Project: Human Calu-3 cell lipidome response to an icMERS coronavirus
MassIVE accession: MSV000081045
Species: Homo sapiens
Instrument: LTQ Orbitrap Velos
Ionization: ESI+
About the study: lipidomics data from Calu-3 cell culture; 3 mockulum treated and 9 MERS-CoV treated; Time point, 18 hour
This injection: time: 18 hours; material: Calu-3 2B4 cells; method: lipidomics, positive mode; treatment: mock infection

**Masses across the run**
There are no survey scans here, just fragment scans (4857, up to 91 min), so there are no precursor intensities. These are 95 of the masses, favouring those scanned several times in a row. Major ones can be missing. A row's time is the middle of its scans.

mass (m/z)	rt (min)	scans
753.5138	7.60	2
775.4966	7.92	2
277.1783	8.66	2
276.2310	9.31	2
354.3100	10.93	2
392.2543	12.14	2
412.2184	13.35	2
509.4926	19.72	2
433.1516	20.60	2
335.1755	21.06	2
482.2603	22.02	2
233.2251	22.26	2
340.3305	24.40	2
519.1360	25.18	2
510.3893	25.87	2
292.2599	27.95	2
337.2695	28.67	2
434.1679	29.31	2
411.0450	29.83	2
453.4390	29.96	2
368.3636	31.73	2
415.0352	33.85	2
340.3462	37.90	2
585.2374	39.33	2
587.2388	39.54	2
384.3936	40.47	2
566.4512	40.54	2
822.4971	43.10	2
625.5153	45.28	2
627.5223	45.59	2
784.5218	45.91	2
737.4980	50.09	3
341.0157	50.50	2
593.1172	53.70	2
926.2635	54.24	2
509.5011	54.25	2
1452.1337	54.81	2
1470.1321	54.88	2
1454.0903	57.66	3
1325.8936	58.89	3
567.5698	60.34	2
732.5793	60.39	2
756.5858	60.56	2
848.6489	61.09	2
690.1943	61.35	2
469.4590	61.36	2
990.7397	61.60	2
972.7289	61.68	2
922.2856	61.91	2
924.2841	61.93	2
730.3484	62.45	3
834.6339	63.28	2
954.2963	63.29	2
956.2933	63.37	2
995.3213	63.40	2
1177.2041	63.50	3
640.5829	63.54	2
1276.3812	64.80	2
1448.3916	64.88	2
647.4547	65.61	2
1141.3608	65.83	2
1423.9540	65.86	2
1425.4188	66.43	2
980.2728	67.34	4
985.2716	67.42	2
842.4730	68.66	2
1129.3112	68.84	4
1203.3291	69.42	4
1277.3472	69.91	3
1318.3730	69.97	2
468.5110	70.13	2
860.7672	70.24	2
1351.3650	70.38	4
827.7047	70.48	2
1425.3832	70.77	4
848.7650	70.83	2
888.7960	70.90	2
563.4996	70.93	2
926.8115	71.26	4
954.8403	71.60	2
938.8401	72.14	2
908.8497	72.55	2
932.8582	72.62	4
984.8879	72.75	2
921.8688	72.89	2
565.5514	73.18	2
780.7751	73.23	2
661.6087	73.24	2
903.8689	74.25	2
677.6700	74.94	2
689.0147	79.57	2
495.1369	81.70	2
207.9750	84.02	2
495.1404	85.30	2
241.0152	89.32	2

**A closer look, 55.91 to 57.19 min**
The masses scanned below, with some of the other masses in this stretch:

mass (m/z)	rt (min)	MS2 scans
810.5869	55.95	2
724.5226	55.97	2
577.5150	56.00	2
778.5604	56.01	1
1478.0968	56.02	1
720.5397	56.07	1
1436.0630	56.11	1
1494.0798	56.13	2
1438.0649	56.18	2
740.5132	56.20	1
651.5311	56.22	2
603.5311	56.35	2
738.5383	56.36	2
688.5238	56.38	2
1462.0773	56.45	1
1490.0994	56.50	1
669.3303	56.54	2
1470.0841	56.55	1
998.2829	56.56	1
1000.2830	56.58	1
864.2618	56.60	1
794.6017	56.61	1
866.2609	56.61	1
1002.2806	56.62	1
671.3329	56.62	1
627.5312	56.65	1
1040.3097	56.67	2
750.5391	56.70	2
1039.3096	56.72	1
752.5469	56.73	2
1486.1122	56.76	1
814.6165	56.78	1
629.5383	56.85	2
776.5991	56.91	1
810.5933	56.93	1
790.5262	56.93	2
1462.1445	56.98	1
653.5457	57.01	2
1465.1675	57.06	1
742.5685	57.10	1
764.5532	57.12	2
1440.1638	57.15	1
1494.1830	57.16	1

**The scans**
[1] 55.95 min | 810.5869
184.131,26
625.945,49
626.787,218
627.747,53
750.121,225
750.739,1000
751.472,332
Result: Best ion formula, uncertain: C44H84NNaO8P+. What was isolated is the M+2 isotope of that ion.

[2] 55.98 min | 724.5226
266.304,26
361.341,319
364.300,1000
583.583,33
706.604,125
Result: Best ion formula, uncertain: C41H75NO7P+. This scan alone may not settle the call. (p = 0.79).
Assigned peaks: 364.300 C26H38N+

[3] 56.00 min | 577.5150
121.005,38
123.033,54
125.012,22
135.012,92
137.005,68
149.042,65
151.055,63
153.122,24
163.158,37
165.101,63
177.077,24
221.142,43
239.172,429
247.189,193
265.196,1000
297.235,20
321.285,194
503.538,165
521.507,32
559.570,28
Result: Best ion formula, uncertain: C37H69O4+. This scan alone may not settle the call. (p = 0.70).
Assigned peaks: 265.196 C20H25+

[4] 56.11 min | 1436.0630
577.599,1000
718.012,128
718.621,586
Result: Best ion formula, uncertain: C78H153N2O16P2+. This ion alone may not settle the call. Much of the strong signal is not assigned to this ion.

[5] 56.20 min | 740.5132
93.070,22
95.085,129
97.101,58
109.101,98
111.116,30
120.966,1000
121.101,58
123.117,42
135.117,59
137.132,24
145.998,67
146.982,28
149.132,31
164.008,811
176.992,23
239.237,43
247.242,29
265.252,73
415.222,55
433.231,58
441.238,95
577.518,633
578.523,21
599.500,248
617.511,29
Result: Ion formula C39H76NNaO8P+; adduct and structure open. (p = 0.93).
Assigned peaks: 95.085 C7H11+ | 97.101 C7H13+ | 109.101 C8H13+ | 121.101 C9H13+ | 123.117 C9H15+ | 135.117 C10H15+ | 145.998 C2H6NNaO3P+ | 164.008 C2H8NNaO4P+ | 239.237 C16H31O+ | 265.252 C18H33O+ | 415.222 C19H37NaO6P+ | 433.231 C19H39NaO7P+ | 441.238 C21H39NaO6P+ | 599.500 C37H68NaO4+

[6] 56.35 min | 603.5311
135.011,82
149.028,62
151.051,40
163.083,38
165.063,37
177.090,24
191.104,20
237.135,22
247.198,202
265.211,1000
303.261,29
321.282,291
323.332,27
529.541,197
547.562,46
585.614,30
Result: Best ion formula, uncertain: C39H71O4+. Much of the strong signal is not assigned to this ion.

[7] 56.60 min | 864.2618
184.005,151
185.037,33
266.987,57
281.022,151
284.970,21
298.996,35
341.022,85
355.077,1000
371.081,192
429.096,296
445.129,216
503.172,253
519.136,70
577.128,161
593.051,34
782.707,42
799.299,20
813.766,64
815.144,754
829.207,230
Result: Likely siloxane background ion. This scan alone may not settle the call. (p = 0.93)

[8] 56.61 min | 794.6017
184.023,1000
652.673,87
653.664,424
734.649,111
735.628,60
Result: Best ion formula, uncertain: C46H85NO7P+. This scan alone may not settle the call.

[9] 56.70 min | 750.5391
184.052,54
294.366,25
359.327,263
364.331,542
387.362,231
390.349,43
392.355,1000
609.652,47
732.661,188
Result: Best ion formula, uncertain: C43H77NO7P+. This scan alone may not settle the call. (p = 0.63).
Assigned peaks: 387.362 C27H47O+

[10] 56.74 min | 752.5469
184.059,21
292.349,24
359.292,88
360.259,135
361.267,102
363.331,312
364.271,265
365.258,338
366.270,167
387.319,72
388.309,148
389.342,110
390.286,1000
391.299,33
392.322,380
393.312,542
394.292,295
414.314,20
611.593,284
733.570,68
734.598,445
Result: Best ion formula, uncertain: C43H77NO7P+. What was isolated is the M+2 isotope of that ion.

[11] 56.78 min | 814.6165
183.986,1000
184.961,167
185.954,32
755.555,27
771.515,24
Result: Best ion formula, uncertain: C46H87NO8P+. What was isolated is the M+2 isotope of that ion.

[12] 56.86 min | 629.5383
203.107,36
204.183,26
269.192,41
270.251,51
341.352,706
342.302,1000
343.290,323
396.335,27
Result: Best ion formula, uncertain: C41H71O4+. What was isolated is the M+2 isotope of that ion.

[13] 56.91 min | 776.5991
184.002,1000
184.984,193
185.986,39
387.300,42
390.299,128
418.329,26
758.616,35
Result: Tentatively the lipid HexCer 40:4;O3 (C46H83NO9, [M+H-H2O]+). (p = 0.58).
Assigned peaks: 390.299 C24H40NO3+

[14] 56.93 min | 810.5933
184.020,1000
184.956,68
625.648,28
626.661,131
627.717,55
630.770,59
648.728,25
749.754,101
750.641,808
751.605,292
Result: Best ion formula, uncertain: C46H85NO8P+. This scan alone may not settle the call.

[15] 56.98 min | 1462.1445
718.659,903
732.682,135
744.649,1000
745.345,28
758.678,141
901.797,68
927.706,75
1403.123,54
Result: Best ion formula, uncertain: C80H164N2NaO14P2+. This ion alone may not settle the call. Much of the strong signal is not assigned to this ion.

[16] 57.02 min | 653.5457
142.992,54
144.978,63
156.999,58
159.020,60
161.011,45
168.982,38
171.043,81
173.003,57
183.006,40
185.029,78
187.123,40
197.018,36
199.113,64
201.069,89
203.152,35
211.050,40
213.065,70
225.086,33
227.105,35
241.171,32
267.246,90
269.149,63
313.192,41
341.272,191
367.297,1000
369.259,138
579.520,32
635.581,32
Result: Ion formula C43H73O4+; adduct and structure open. This scan alone may not settle the call.

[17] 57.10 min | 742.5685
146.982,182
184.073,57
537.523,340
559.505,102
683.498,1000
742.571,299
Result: C40H82NNaO7P+; most likely C40H82NO7P as [M+Na]+. No structure assigned. (p = 0.95).
Assigned peaks: 146.982 C2H5NaO4P+ | 537.523 C35H69O3+ | 683.498 C37H73NaO7P+ | 742.571 C40H82NNaO7P+ precursor

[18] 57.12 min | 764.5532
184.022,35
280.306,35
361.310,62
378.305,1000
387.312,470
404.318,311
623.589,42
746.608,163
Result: Elutes with scan 17, and the two masses fit one molecule, C40H82NO7P, as [M+Na]+ there and [M+2Na-H]+ here. Going by this scan only: Ion formula C44H79NO7P+; adduct and structure open. This scan alone may not settle the call. (p = 0.98).
Assigned peaks: 361.310 C24H41O2+ | 387.312 C25H41NO2+•

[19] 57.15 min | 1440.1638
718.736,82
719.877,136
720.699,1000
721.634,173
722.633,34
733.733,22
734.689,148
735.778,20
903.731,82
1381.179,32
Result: Ion formula C80H165N2O14P2+; adduct and structure open. This ion alone may not settle the call. Much of the strong signal is not assigned to this ion.

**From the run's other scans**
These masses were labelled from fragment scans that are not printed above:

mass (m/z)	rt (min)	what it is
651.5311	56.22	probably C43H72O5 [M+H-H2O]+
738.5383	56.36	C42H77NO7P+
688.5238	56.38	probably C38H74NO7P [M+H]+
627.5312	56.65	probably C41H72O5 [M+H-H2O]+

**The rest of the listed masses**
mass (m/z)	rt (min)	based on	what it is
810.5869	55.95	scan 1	perhaps an isotope peak of C44H84NNaO8P+
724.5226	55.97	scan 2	tentatively C41H75NO7P+
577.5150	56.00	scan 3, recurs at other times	tentatively C37H69O4+ (perhaps background, or a peak's tail)
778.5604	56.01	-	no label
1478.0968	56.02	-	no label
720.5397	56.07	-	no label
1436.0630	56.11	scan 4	tentatively C78H153N2O16P2+ (the spectrum may be mixed)
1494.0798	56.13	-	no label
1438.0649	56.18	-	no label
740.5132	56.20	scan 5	C39H76NNaO8P+
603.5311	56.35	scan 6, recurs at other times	tentatively C39H71O4+ (the spectrum may be mixed) (perhaps background, or a peak's tail)
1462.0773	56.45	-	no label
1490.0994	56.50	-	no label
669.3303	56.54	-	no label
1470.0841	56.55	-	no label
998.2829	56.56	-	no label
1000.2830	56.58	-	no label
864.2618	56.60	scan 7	probably a siloxane background ion
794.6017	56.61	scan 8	tentatively C46H85NO7P+
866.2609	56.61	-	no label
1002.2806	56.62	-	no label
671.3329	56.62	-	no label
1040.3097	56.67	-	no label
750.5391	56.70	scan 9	tentatively C43H77NO7P+
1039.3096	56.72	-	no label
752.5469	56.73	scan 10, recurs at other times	perhaps an isotope peak of C43H77NO7P+ (perhaps background, or a peak's tail)
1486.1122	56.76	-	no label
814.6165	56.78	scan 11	perhaps an isotope peak of C46H87NO8P+
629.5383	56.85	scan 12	perhaps an isotope peak of C41H71O4+
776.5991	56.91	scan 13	tentatively HexCer 40:4;O3, C46H83NO9 [M+H-H2O]+
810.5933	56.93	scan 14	tentatively C46H85NO8P+
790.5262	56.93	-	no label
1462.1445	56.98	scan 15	tentatively C80H164N2NaO14P2+ (the spectrum may be mixed)
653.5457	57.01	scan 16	probably C43H73O4+
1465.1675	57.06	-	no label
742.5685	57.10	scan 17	probably C40H82NO7P [M+Na]+
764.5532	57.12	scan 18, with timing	probably C44H79NO7P+, though it may just be [M+2Na-H]+ of the molecule that gives 742.5685 (C40H82NO7P)
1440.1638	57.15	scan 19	probably C80H165N2O14P2+ (the spectrum may be mixed)
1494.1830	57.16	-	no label